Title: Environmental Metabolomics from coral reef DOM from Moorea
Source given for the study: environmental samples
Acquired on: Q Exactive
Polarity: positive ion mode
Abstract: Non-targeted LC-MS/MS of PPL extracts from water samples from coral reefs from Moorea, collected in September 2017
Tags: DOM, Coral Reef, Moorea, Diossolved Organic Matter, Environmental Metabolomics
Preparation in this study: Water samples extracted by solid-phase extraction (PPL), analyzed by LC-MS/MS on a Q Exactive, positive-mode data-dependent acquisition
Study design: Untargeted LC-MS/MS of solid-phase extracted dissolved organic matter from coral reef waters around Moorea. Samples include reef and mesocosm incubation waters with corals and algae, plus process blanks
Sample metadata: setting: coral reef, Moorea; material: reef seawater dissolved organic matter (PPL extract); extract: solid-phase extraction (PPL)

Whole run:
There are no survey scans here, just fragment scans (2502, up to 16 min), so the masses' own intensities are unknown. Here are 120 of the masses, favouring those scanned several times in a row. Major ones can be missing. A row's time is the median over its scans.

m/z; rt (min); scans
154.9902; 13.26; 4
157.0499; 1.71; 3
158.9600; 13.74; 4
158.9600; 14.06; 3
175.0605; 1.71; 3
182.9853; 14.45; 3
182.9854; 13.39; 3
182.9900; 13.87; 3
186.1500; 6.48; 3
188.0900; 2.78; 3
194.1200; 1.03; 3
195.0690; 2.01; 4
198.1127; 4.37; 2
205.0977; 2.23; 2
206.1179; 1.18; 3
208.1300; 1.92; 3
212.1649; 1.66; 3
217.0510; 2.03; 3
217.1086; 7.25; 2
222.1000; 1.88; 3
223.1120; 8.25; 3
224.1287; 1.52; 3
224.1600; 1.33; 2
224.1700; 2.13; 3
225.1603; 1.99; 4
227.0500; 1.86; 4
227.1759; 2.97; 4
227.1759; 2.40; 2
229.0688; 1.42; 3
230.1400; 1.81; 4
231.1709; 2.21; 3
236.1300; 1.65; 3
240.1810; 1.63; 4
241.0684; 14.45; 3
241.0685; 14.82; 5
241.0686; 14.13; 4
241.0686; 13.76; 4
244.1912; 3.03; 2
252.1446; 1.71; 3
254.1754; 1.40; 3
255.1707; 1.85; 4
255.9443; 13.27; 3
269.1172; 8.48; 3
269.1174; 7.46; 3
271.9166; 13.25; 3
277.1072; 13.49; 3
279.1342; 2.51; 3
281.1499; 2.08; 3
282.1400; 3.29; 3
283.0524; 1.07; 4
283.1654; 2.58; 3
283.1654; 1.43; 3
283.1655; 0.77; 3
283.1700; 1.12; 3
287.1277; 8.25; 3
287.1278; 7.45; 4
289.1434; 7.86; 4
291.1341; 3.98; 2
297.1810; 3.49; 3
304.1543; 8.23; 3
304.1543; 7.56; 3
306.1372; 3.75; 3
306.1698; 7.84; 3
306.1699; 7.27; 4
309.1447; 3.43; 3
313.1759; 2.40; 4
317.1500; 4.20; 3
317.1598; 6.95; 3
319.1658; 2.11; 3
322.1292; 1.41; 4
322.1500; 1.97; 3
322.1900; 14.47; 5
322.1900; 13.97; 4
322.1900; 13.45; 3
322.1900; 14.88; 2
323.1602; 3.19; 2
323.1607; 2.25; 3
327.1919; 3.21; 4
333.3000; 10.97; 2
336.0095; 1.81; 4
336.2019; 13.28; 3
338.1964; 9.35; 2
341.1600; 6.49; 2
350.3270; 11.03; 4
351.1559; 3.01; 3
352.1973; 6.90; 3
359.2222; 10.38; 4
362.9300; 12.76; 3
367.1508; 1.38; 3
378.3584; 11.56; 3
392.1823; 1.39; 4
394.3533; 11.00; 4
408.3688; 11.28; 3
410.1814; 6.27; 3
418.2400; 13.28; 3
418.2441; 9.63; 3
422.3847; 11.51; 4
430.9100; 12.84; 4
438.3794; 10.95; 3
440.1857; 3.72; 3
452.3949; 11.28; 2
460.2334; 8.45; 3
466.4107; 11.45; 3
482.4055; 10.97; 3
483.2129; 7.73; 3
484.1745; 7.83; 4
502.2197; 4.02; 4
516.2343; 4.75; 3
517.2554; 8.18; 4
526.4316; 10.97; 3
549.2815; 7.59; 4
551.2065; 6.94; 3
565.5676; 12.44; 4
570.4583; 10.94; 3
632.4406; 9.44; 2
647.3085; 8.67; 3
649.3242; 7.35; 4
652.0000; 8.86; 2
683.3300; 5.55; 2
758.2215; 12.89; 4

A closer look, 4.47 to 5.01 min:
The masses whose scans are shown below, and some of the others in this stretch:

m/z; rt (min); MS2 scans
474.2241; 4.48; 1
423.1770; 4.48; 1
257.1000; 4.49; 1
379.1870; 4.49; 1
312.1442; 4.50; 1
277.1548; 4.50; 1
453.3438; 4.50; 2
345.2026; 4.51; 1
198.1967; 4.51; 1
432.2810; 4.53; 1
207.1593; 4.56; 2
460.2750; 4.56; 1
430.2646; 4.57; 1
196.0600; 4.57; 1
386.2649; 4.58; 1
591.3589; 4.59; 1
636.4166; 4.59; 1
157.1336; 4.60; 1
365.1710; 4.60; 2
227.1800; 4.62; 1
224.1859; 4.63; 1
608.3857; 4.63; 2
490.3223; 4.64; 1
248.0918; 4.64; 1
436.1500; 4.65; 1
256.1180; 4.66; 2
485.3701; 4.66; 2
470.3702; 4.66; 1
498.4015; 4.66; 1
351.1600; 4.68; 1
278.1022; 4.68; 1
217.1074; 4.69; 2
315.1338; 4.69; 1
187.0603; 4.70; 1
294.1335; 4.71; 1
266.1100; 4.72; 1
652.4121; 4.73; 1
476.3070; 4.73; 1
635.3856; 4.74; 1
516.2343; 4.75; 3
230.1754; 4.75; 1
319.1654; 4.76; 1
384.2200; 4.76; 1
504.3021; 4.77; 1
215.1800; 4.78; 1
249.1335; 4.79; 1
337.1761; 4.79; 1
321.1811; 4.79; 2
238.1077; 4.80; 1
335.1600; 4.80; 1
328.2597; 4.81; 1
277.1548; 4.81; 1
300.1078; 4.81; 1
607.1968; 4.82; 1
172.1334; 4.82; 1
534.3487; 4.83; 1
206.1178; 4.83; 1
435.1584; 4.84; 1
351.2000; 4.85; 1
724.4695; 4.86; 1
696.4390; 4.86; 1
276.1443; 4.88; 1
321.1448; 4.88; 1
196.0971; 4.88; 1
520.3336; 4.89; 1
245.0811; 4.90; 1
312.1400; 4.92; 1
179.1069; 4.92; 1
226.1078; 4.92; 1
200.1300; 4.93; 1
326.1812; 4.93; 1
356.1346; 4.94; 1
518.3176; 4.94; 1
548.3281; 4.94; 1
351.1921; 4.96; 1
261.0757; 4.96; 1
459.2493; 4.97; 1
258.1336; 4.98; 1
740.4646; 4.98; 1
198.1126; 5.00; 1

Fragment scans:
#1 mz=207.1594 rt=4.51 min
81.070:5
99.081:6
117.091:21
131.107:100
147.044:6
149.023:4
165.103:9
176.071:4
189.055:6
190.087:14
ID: C10H23O4+; most likely C10H22O4 as [M+H]+. No structure assigned. (p = 0.96). Class: Organooxygen compounds.
Assigned peaks: 81.070 = C6H9+; 99.081 = C6H11O+; 117.091 = C6H13O2+ (loss of C4H10O2); 131.107 = C7H15O2+ (loss of C3H8O2)

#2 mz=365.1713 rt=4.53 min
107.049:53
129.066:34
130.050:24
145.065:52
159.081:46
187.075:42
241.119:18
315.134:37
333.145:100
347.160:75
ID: C18H25N2O6+; most likely C18H24N2O6 as [M+H]+. No structure assigned. (p = 0.86).
Assigned peaks: 107.049 = C7H7O+; 129.066 = C5H9N2O2+; 130.050 = C5H8NO3+; 145.065 = C10H9O+; 159.081 = C11H11O+; 187.075 = C12H11O2+ (loss of C6H14N2O4); 241.119 = C11H17N2O4+ (loss of C7H8O2); 315.134 = C17H19N2O4+; 333.145 = C17H21N2O5+ (loss of CH4O); 347.160 = C18H23N2O5+ (loss of H2O)

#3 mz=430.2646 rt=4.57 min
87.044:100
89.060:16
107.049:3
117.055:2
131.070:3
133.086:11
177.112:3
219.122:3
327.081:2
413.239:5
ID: C18H40NO10+; most likely C18H36O10 as [M+NH4]+. No structure assigned. (p = 0.99).
Assigned peaks: 87.044 = C4H7O2+; 89.060 = C4H9O2+; 133.086 = C6H13O3+; 413.239 = C18H37O10+ (loss of NH3)
Structure candidates for C18H36O10 [M+NH4]+, most likely first: CC(=O)OCCOCCOCCOCCOCCOCCOCCOCCO (in silico), p=19%; OCCOCCOCCOC=COCCOCCOCCOCCOCCO, p=4%; something else, p=77%

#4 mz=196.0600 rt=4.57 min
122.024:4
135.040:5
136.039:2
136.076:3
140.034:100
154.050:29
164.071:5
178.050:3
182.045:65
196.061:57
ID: C9H10NO4+; most likely C9H9NO4 as [M+H]+. No structure assigned. (p = 0.97). Class: Pyridines and derivatives.
Assigned peaks: 140.034 = C6H6NO3+ (loss of C3H4O); 154.050 = C7H8NO3+ (loss of C2H2O); 182.045 = C8H8NO4+ (loss of CH2); 196.061 = precursor
Structure candidates for C9H9NO4 [M+H]+, most likely first: COC(=O)c1cccc(C(=O)OC)n1, p=20%; something else, p=80%

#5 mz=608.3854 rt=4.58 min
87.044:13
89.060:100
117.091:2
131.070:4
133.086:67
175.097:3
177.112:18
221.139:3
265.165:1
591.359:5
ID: Level 3: C26H54O14 | [M+NH4]+ | HO-PEG13-OH or isomer | OCCOCCOCCOCCOCCOCCOCCOCCOCCOCCOCCOCCOCCO.
Assigned peaks: 87.044 = C4H7O2+; 89.060 = C4H9O2+; 117.091 = C6H13O2+; 133.086 = C6H13O3+; 177.112 = C8H17O4+; 221.139 = C10H21O5+; 265.165 = C12H25O6+

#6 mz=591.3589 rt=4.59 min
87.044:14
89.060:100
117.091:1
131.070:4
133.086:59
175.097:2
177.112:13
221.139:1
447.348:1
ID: Elutes with scan 5, and the two masses fit one molecule, C26H54O14, as [M+NH4]+ there and [M+H]+ here. Level 2: HO-PEG13-OH | C26H54O14 | [M+H]+ | OCCOCCOCCOCCOCCOCCOCCOCCOCCOCCOCCOCCOCCO.
Assigned peaks: 87.044 = C4H7O2+; 89.060 = C4H9O2+ (*CCOCCO); 117.091 = C6H13O2+; 131.070 = C6H11O3+; 133.086 = C6H13O3+ (*CCOCCOCCO); 175.097 = C8H15O4+; 177.112 = C8H17O4+ (*CCOCCOCCOCCO); 221.139 = C10H21O5+ (*CCOCCOCCOCCOCCO)

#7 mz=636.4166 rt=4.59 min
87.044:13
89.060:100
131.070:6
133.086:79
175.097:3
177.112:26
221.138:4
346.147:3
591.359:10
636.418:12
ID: C28H62NO14+; most likely C28H58O14 as [M+NH4]+. No structure assigned. (p = 0.93).
Assigned peaks: 87.044 = C4H7O2+; 89.060 = C4H9O2+; 131.070 = C6H11O3+; 133.086 = C6H13O3+; 177.112 = C8H17O4+; 591.359 = C26H55O14+ (loss of C2H7N); 636.418 = precursor
Structure candidates for C28H58O14 [M+NH4]+, most likely first: CCOCCOCCOCCOCCOCCOCCOCCOCCOCCOCCOCCOCCOCCO, p=19%; OCCOCCOCCOCCOCCOCCOCCCCOCCOCCOCCOCCOCCOCCO (in silico), p=13%; something else, p=68%

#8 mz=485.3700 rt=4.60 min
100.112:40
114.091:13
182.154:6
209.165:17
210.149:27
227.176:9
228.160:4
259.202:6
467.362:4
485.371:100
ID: C25H49N4O5+; most likely C25H48N4O5 as [M+H]+. No structure assigned. (p = 0.98).
Assigned peaks: 100.112 = C6H14N+; 114.091 = C6H12NO+; 182.154 = C11H20NO+; 209.165 = C12H21N2O+; 210.149 = C12H20NO2+; 227.176 = C12H23N2O2+; 228.160 = C12H22NO3+; 259.202 = C13H27N2O3+; 485.371 = precursor

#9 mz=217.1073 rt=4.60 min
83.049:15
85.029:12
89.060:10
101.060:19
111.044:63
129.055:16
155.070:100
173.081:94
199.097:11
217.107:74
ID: Ion formula C10H17O5+; adduct and structure open. (p = 0.99).
Assigned peaks: 83.049 = C5H7O+ (loss of C5H10O4); 85.029 = C4H5O2+ (loss of C6H12O3); 89.060 = C4H9O2+ (loss of C6H8O3); 101.060 = C5H9O2+ (loss of C5H8O3); 111.044 = C6H7O2+ (loss of C4H10O3); 129.055 = C6H9O3+ (loss of C4H8O2); 155.070 = C8H11O3+ (loss of C2H6O2); 173.081 = C8H13O4+ (loss of C2H4O); 199.097 = C10H15O4+ (loss of H2O); 217.107 = precursor

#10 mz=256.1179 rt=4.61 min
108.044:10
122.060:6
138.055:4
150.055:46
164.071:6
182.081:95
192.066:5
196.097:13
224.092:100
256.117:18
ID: Ion formula C12H18NO5+; adduct and structure open. (p = 1.00).
Assigned peaks: 108.044 = C6H6NO+ (loss of C6H12O4); 122.060 = C7H8NO+ (loss of C5H10O4); 150.055 = C8H8NO2+ (loss of C4H10O3); 164.071 = C9H10NO2+ (loss of C3H8O3); 182.081 = C9H12NO3+ (loss of C3H6O2); 192.066 = C10H10NO3+; 196.097 = C10H14NO3+ (loss of C2H4O2); 224.092 = C11H14NO4+ (loss of CH4O); 256.117 = precursor

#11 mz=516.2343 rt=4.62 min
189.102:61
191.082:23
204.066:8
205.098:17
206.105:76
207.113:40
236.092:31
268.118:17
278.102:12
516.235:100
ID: Ranked ion formulas (unconfirmed): C26H34N3O8+, score 0.72. If right, neutral C26H33N3O8, [M+H]+. Assuming C26H34N3O8+: assigned product ions: 278.102 C14H16NO5+, 268.118 C13H18NO5+, 236.092 C12H14NO4+, 207.113 C11H15N2O2+, 205.098 C11H13N2O2+, 204.066 C11H10NO3+, 191.082 C10H11N2O2+, 189.102 C11H13N2O+. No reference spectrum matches.

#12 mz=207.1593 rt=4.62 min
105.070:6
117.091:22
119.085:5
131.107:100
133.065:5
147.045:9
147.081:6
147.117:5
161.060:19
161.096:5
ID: C10H23O4+; most likely C10H22O4 as [M+H]+. No structure assigned. (p = 0.95).
Assigned peaks: 105.070 = C8H9+; 117.091 = C6H13O2+ (loss of C4H10O2); 119.085 = C9H11+; 131.107 = C7H15O2+ (loss of C3H8O2)

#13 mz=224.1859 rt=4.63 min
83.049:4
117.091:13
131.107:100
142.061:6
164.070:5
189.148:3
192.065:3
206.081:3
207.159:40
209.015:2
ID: Elutes with scan 1, and the two masses fit one molecule, C10H22O4, as [M+H]+ there and [M+NH4]+ here. So this ion is probably C10H26NO4+.
Assigned peaks: 117.091 = C6H13O2+; 131.107 = C7H15O2+; 207.159 = C10H23O4+ (loss of NH3)
Structure candidates for C10H22O4 [M+NH4]+, most likely first: COCC(C)OCC(C)OCC(C)O, p=8%; 3-[3-(3-methoxypropoxy)propoxy]propan-1-ol, COCCCOCCCOCCCO, p=7%; 1-[1-(2-methoxypropoxy)propan-2-yloxy]propan-2-ol, COC(C)COCC(C)OCC(C)O, p=7%; 1-[2-(2-methoxypropoxy)propoxy]propan-2-ol, COC(C)COC(C)COCC(C)O, p=3%; something else, p=75%

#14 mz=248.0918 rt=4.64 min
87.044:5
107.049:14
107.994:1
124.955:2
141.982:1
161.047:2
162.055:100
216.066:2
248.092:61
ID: Tentative composition C13H14NO4+. (p = 0.69).
Assigned peaks: 87.044 = C4H7O2+ (loss of C9H7NO2); 107.049 = C7H7O+ (loss of C6H7NO3); 162.055 = C9H8NO2+ (loss of C4H6O2); 248.092 = precursor

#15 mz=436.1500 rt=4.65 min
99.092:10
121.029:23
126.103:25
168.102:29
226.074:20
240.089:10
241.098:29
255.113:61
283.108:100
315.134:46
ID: By mass alone: 168.102 C9H14NO2+, 126.103 C6H12N3+, 99.092 C5H11N2+. Ranked ion formulas (unconfirmed): C23H22N3O6+, score 0.11; C15H26N5O8S+, score 0.09. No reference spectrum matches.

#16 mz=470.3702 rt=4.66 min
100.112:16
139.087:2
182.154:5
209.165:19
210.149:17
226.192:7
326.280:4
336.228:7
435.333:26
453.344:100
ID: Tentatively O=C1CCCCC(=O)NCCCCCCNC(=O)CCCCC(=O)NCCCCCCN1 (C24H44N4O4, [M+NH4]+). (p = 0.68). Class: Lactams.
Assigned peaks: 100.112 = C6H14N+; 182.154 = C11H20NO+; 209.165 = C12H21N2O+; 210.149 = C12H20NO2+; 226.192 = C12H24N3O+; 435.333 = C24H43N4O3+ (loss of H2O + NH3); 453.344 = C24H45N4O4+ (loss of NH3)
Structure candidates for C24H44N4O4 [M+NH4]+, most likely first: O=C1CCCCC(=O)NCCCCCCNC(=O)CCCCC(=O)NCCCCCCN1, p=68%; something else, p=32%

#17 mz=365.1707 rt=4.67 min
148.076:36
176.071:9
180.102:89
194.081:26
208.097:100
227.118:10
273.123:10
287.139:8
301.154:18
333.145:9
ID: Ion formula C18H25N2O6+; adduct and structure open. (p = 0.99).
Assigned peaks: 148.076 = C9H10NO+; 176.071 = C10H10NO2+ (loss of C8H15NO4); 180.102 = C10H14NO2+ (loss of C8H11NO4); 194.081 = C10H12NO3+ (loss of C8H13NO3); 208.097 = C11H14NO3+ (loss of C7H11NO3); 227.118 = C14H15N2O+ (loss of C4H10O5); 273.123 = C15H17N2O3+ (loss of C3H8O3); 287.139 = C16H19N2O3+ (loss of C2H6O3); 301.154 = C17H21N2O3+ (loss of CH2O2 + H2O); 333.145 = C17H21N2O5+ (loss of CH4O)

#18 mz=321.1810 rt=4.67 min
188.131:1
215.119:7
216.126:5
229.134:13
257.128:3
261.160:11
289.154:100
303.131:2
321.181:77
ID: Tentative composition C17H25N2O4+. (p = 0.74).
Assigned peaks: 215.119 = C13H15N2O+ (loss of C4H10O3); 229.134 = C14H17N2O+ (loss of C3H8O3); 261.160 = C15H21N2O2+ (loss of C2H4O2); 289.154 = C16H21N2O3+ (loss of CH4O); 321.181 = precursor

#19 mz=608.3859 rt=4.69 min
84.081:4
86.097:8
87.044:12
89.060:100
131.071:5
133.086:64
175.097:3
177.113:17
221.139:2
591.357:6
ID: Comes out with scan 6, and the two masses fit one molecule, C26H54O14, as [M+H]+ there and [M+NH4]+ here. That would make the ion C26H58NO14+.
Assigned peaks: 87.044 = C4H7O2+; 89.060 = C4H9O2+; 131.071 = C6H11O3+; 133.086 = C6H13O3+; 177.113 = C8H17O4+

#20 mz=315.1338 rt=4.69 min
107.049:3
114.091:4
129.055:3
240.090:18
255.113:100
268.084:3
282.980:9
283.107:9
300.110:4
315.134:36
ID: [M+H]+ of C17H18N2O4, probably DMCM, CCc1c(C(=O)OC)ncc2[nH]c3cc(OC)c(OC)cc3c12. (p = 0.78).
Assigned peaks: 240.090 = C14H12N2O2+•; 255.113 = C15H15N2O2+ (*c1ncc2[nH]c3cc(OC)c(OC)cc3c2c1CC); 283.107 = C16H15N2O3+ (loss of CH4O); 315.134 = precursor
Structure candidates for C17H18N2O4 [M+H]+, most likely first: DMCM, CCc1c(C(=O)OC)ncc2[nH]c3cc(OC)c(OC)cc3c12, p=78%; something else, p=22%

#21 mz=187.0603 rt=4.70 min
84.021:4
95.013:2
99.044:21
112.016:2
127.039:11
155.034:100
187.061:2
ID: C8H11O5+; most likely C8H10O5 as [M+H]+. No structure assigned. (p = 0.91).
Assigned peaks: 99.044 = C5H7O2+ (loss of C3H4O3); 127.039 = C6H7O3+ (loss of C2H4O2); 155.034 = C7H7O4+ (loss of CH4O); 187.061 = precursor
Structure candidates for C8H10O5 [M+H]+, most likely first: 5,6-dimethoxybenzene-1,2,4-triol, COc1c(O)cc(O)c(O)c1OC, p=8%; 3,6-dimethoxybenzene-1,2,4-triol, COc1cc(O)c(OC)c(O)c1O (in silico), p=7%; 2,4-dimethoxybenzene-1,3,5-triol, COc1c(O)cc(O)c(OC)c1O, p=4%; 4R-Talactone B, COC(=O)CC1=C(O)C(=O)OC1C, p=4%; something else, p=77%

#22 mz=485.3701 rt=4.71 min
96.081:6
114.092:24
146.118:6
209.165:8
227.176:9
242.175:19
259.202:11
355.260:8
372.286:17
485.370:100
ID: C25H49N4O5+; most likely C25H48N4O5 as [M+H]+. No structure assigned. (p = 1.00). Class: Carboxylic acids and derivatives.
Assigned peaks: 96.081 = C6H10N+; 114.092 = C6H12NO+; 146.118 = C7H16NO2+; 209.165 = C12H21N2O+; 227.176 = C12H23N2O2+; 242.175 = C13H24NO3+; 259.202 = C13H27N2O3+; 355.260 = C19H35N2O4+ (loss of C6H14N2O); 372.286 = C19H38N3O4+ (loss of C6H11NO); 485.370 = precursor
Structure candidates for C25H48N4O5 [M+H]+, most likely first: COC(=O)CCCCCNC(=O)CCCCCNC(=O)CCCCCNC(=O)CCCCCN (in silico), p=21%; something else, p=79%

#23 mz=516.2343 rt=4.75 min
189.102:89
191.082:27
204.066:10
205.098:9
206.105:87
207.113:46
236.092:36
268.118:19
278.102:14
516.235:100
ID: Ranked ion formulas (unconfirmed): C26H34N3O8+, score 0.70. If right, neutral C26H33N3O8, [M+H]+. Assuming C26H34N3O8+: peaks explained: 278.102 C14H16NO5+, 268.118 C13H18NO5+, 236.092 C12H14NO4+, 207.113 C11H15N2O2+, 205.098 C11H13N2O2+, 204.066 C11H10NO3+, 191.082 C10H11N2O2+, 189.102 C11H13N2O+. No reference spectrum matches.

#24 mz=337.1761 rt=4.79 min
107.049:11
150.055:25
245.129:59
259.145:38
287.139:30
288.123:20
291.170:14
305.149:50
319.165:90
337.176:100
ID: C17H25N2O5+; most likely C17H24N2O5 as [M+H]+. No structure assigned. (p = 0.86).
Assigned peaks: 107.049 = C7H7O+; 150.055 = C8H8NO2+ (loss of C9H17NO3); 245.129 = C14H17N2O2+ (loss of C3H8O3); 259.145 = C15H19N2O2+ (loss of C2H6O3); 287.139 = C16H19N2O3+; 288.123 = C16H18NO4+; 291.170 = C16H23N2O3+ (loss of CH2O2); 305.149 = C16H21N2O4+ (loss of CH4O); 319.165 = C17H23N2O4+ (loss of H2O); 337.176 = precursor

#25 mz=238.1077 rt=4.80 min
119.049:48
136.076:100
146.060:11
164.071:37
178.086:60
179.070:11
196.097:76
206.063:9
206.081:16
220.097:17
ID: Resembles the [M+H]+ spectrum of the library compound (CCOC(=O)C(Cc1ccc(O)cc1)NC(C)=O, m/z 252.1230); the precursor differs by -CH2. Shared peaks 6, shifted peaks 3. That gives C12H15NO4 ([M+H]+). The formula is firmer than the structure.
Assigned peaks: 119.049 = C8H7O+ (loss of C4H9NO3); 136.076 = C8H10NO+ (loss of C4H6O3); 164.071 = C9H10NO2+ (loss of C3H6O2); 178.086 = C10H12NO2+ (loss of C2H4O2); 179.070 = C10H11O3+ (loss of C2H5NO); 196.097 = C10H14NO3+ (loss of C2H2O); 206.081 = C11H12NO3+ (loss of CH4O)

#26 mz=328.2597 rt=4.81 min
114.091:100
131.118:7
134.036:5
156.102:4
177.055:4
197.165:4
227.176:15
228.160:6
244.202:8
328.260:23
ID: C17H34N3O3+; most likely C17H33N3O3 as [M+H]+. No structure assigned. (p = 0.92). Class: Fatty Acyls.
Assigned peaks: 114.091 = C6H12NO+; 131.118 = C6H15N2O+ (loss of C11H19NO2); 156.102 = C8H14NO2+ (loss of C9H20N2O); 177.055 = C10H9O3+; 227.176 = C12H23N2O2+ (loss of C5H11NO); 228.160 = C12H22NO3+ (loss of C5H12N2); 244.202 = C12H26N3O2+ (loss of C5H8O); 328.260 = precursor
Structure candidates for C17H33N3O3 [M+H]+, most likely first: CCCCC(=O)NCCCCCC(=O)NCCCCCC(N)=O (in silico), p=15%; something else, p=85%

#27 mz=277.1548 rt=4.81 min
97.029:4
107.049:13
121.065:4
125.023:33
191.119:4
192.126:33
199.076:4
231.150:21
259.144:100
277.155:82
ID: C15H21N2O3+; most likely C15H20N2O3 as [M+H]+. No structure assigned. (p = 0.85).
Assigned peaks: 97.029 = C5H5O2+ (loss of C10H16N2O); 107.049 = C7H7O+ (loss of C8H14N2O2); 121.065 = C8H9O+ (loss of C7H12N2O2); 125.023 = C6H5O3+ (loss of C9H16N2); 192.126 = C11H16N2O+•; 231.150 = C14H19N2O+ (loss of CH2O2); 259.144 = C15H19N2O2+ (loss of H2O); 277.155 = precursor

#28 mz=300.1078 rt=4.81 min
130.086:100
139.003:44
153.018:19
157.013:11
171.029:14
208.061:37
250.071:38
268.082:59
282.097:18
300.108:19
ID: C13H18NO7+; most likely C13H17NO7 as [M+H]+. No structure assigned. (p = 0.86). Class: Carboxylic acids and derivatives.
Assigned peaks: 130.086 = C6H12NO2+ (loss of C7H6O5); 153.018 = C7H5O4+ (loss of C6H13NO3); 157.013 = C6H5O5+ (loss of C7H13NO2); 171.029 = C7H7O5+ (loss of C6H11NO2); 208.061 = C10H10NO4+ (loss of C3H8O3); 250.071 = C12H12NO5+; 268.082 = C12H14NO6+ (loss of CH4O); 282.097 = C13H16NO6+ (loss of H2O); 300.108 = precursor

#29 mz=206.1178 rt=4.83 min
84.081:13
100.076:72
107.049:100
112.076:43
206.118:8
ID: C12H16NO2+; most likely C12H15NO2 as [M+H]+. No structure assigned. (p = 0.91).
Assigned peaks: 84.081 = C5H10N+ (loss of C7H6O2); 100.076 = C5H10NO+ (loss of C7H6O); 107.049 = C7H7O+ (loss of C5H9NO); 112.076 = C6H10NO+ (loss of C6H6O); 206.118 = precursor

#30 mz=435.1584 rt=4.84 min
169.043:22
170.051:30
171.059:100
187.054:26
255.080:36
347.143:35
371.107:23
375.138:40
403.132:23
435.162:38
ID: Tentative composition C21H27N2O6S+. (p = 0.78).
Assigned peaks: 169.043 = C7H9N2OS+; 170.051 = C7H10N2OS+•; 171.059 = C7H11N2OS+; 347.143 = C18H23N2O3S+ (loss of C3H4O3); 371.107 = C19H19N2O4S+; 375.138 = C19H23N2O4S+ (loss of C2H4O2); 403.132 = C20H23N2O5S+ (loss of CH4O); 435.162 = precursor

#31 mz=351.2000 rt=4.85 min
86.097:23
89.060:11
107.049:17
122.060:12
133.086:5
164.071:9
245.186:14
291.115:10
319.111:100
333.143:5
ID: By mass alone: 122.060 C7H8NO+, 107.049 C7H7O+, 89.060 C4H9O2+, 86.097 C5H12N+. Commonly read as 86.097 (leucine or isoleucine immonium), though other structures fit. No formula scored well. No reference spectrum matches.

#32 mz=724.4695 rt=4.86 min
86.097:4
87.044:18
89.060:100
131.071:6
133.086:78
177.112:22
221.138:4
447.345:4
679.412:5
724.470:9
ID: Tentative composition C32H70NO16+. (p = 0.59).
Assigned peaks: 87.044 = C4H7O2+; 89.060 = C4H9O2+; 131.071 = C6H11O3+; 133.086 = C6H13O3+; 177.112 = C8H17O4+; 679.412 = C30H63O16+ (loss of C2H7N); 724.470 = precursor
Structure candidates for C32H66O16 [M+NH4]+, most likely first: OCCOCCOCCOCCOCCOCCOCCOCCCCOCCOCCOCCOCCOCCOCCOCCO (in silico), p=11%; CCOCCOCCOCCOCCOCCOCCOCCOCCOCCOCCOCCOCCOCCOCCOCCO, p=4%; something else, p=85%

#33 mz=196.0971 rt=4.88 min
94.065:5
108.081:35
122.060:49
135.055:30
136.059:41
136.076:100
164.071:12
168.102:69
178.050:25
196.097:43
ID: Ion formula C10H14NO3+; adduct and structure open. (p = 0.99).
Assigned peaks: 94.065 = C6H8N+ (loss of C4H6O3); 108.081 = C7H10N+ (loss of C3H4O3); 122.060 = C7H8NO+ (loss of C3H6O2); 136.076 = C8H10NO+ (loss of C2H4O2); 164.071 = C9H10NO2+ (loss of CH4O); 168.102 = C9H14NO2+ (loss of CO); 196.097 = precursor

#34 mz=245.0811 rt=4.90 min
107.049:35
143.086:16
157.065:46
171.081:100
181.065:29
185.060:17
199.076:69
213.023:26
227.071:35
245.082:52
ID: Ion formula C14H13O4+; adduct and structure open. (p = 1.00).
Assigned peaks: 107.049 = C7H7O+ (loss of C7H6O3); 143.086 = C11H11+ (loss of C3H2O4); 157.065 = C11H9O+ (loss of C3H4O3); 171.081 = C12H11O+ (loss of C2H2O3); 181.065 = C13H9O+ (loss of CH2O2 + H2O); 185.060 = C12H9O2+ (loss of C2H4O2); 199.076 = C13H11O2+ (loss of CH2O2); 227.071 = C14H11O3+ (loss of H2O); 245.082 = precursor

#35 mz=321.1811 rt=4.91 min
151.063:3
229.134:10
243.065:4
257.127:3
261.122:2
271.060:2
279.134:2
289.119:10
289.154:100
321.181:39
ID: Tentative composition C17H25N2O4+. (p = 0.74).
Assigned peaks: 229.134 = C14H17N2O+ (loss of C3H8O3); 289.154 = C16H21N2O3+ (loss of CH4O); 321.181 = precursor

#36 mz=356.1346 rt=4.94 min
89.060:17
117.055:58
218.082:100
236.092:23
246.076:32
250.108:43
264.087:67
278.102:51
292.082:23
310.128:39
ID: Ion formula C16H22NO8+; adduct and structure open. (p = 0.97).
Assigned peaks: 89.060 = C4H9O2+; 117.055 = C5H9O3+; 218.082 = C12H12NO3+ (loss of C4H10O5); 236.092 = C12H14NO4+ (loss of C4H8O4); 246.076 = C13H12NO4+; 250.108 = C13H16NO4+ (loss of C3H6O4); 264.087 = C13H14NO5+ (loss of C3H8O3); 278.102 = C14H16NO5+ (loss of C2H6O3); 292.082 = C14H14NO6+; 310.128 = C15H20NO6+ (loss of CH2O2)

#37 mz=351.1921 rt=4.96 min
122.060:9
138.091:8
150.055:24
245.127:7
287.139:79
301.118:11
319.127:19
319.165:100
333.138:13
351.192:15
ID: Tentative composition C18H27N2O5+. (p = 0.72).
Assigned peaks: 122.060 = C7H8NO+; 138.091 = C8H12NO+; 150.055 = C8H8NO2+; 287.139 = C16H19N2O3+; 319.165 = C17H23N2O4+ (loss of CH4O); 351.192 = precursor

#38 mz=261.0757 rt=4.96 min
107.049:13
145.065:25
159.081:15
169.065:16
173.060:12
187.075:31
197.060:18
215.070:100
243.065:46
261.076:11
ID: Ion formula C14H13O5+; adduct and structure open. (p = 1.00).
Assigned peaks: 107.049 = C7H7O+ (loss of C7H6O4); 145.065 = C10H9O+ (loss of C4H4O4); 159.081 = C11H11O+ (loss of C3H2O4); 169.065 = C12H9O+ (loss of C2H4O4); 173.060 = C11H9O2+ (loss of C3H4O3); 187.075 = C12H11O2+ (loss of C2H2O3); 197.060 = C13H9O2+ (loss of CH2O2 + H2O); 215.070 = C13H11O3+ (loss of CH2O2); 243.065 = C14H11O4+ (loss of H2O); 261.076 = precursor

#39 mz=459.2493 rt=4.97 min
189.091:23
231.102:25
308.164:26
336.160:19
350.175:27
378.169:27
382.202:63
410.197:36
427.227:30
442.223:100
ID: Tentative composition C25H35N2O6+. (p = 0.84).
Assigned peaks: 189.091 = C12H13O2+; 231.102 = C14H15O3+; 308.164 = C20H22NO2+ (loss of C5H13NO4); 350.175 = C22H24NO3+; 378.169 = C23H24NO4+; 382.202 = C23H28NO4+ (loss of C2H7NO2); 410.197 = C24H28NO5+; 442.223 = C25H32NO6+ (loss of NH3)

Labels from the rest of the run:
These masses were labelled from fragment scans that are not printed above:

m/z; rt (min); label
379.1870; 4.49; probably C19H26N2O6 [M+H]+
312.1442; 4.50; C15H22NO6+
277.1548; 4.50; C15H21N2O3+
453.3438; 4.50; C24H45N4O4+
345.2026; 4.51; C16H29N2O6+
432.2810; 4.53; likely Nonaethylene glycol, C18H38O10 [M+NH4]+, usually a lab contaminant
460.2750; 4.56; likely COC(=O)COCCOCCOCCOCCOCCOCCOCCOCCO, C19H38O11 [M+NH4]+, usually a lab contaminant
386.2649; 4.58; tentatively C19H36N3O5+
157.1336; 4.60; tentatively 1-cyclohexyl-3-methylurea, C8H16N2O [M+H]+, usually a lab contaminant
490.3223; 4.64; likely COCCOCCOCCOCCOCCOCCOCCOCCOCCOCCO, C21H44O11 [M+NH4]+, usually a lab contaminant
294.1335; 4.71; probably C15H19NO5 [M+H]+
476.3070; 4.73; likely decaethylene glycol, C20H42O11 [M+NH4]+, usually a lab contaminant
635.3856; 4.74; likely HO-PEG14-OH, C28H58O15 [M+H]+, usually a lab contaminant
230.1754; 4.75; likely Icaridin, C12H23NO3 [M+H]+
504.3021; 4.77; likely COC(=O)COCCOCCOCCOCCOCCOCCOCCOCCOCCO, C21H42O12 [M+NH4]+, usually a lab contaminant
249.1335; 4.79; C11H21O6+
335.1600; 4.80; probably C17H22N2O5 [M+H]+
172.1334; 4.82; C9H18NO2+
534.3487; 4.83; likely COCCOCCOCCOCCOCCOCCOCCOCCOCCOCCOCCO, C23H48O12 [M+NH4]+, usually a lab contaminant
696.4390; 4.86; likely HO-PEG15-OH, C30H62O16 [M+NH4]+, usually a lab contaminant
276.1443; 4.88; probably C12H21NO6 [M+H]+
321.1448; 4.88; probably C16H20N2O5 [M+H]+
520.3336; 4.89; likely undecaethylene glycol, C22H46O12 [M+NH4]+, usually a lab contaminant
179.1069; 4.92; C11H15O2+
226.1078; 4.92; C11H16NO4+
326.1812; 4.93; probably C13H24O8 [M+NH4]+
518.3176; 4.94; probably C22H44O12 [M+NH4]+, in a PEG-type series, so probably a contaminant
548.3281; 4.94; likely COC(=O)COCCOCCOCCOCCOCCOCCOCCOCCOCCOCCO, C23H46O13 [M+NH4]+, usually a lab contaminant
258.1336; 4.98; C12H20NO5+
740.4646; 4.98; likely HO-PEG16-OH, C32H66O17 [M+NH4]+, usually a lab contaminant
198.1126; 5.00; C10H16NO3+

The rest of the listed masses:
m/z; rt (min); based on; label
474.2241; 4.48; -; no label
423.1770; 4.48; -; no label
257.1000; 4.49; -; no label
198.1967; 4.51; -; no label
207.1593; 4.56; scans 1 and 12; probably C10H22O4 [M+H]+
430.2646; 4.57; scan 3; probably C18H36O10 [M+NH4]+
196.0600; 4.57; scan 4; probably C9H9NO4 [M+H]+
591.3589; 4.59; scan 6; putatively HO-PEG13-OH, C26H54O14 [M+H]+, usually a lab contaminant
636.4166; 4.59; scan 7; probably C28H58O14 [M+NH4]+
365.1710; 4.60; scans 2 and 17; probably C18H24N2O6 [M+H]+
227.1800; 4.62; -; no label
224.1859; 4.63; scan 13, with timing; probably [M+NH4]+ of the molecule that gives 207.1593 (C10H22O4)
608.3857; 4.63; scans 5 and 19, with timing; probably [M+NH4]+ of the molecule that gives 591.3589 (putatively HO-PEG13-OH), usually a lab contaminant
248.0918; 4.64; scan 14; tentatively C13H14NO4+
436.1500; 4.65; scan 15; no label
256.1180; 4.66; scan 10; C12H18NO5+
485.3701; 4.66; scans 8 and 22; probably C25H48N4O5 [M+H]+
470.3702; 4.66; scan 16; tentatively O=C1CCCCC(=O)NCCCCCCNC(=O)CCCCC(=O)NCCCCCCN1, C24H44N4O4 [M+NH4]+, usually a lab contaminant
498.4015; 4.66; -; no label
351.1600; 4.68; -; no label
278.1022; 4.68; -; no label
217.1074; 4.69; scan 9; C10H17O5+
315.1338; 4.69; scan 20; likely DMCM, C17H18N2O4 [M+H]+
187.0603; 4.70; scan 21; probably C8H10O5 [M+H]+
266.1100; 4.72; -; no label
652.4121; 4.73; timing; probably [M+NH4]+ of the molecule that gives 635.3856 (likely HO-PEG14-OH), usually a lab contaminant
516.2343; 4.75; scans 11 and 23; no label
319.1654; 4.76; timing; probably [M+H-H2O]+ of the molecule that gives 337.1761 (C17H24N2O5)
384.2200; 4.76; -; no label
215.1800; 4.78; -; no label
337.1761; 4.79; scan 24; probably C17H24N2O5 [M+H]+
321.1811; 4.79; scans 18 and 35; tentatively C17H25N2O4+
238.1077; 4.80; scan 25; probably C12H15NO4 [M+H]+
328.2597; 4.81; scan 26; probably C17H33N3O3 [M+H]+
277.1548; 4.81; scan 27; probably C15H20N2O3 [M+H]+
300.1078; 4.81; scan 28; probably C13H17NO7 [M+H]+
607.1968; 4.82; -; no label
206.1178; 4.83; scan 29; probably C12H15NO2 [M+H]+
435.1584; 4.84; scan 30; tentatively C21H27N2O6S+
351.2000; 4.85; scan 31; no label
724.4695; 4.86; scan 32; tentatively C32H70NO16+
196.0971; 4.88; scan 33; C10H14NO3+
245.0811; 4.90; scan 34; C14H13O4+
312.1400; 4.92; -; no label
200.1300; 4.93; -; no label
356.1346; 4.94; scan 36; C16H22NO8+
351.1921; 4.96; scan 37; tentatively C18H27N2O5+
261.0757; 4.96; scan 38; C14H13O5+
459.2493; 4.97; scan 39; tentatively C25H35N2O6+

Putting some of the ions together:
- At 4.56 min, 2 masses probably come from one molecule, C10H22O4: 207.1593 [M+H]+ and 224.1859 [M+NH4]+.
- At 4.59 min, 2 masses probably come from one molecule, putatively HO-PEG13-OH (C26H54O14), usually a lab contaminant: 591.3589 [M+H]+ and 608.3857 [M+NH4]+.
- At 4.74 min, 2 masses probably come from one molecule, likely HO-PEG14-OH (C28H58O15), usually a lab contaminant: 635.3856 [M+H]+ and 652.4121 [M+NH4]+.
- At 4.79 min, 2 masses probably come from one molecule, C17H24N2O5: 337.1761 [M+H]+ and 319.1654 [M+H-H2O]+.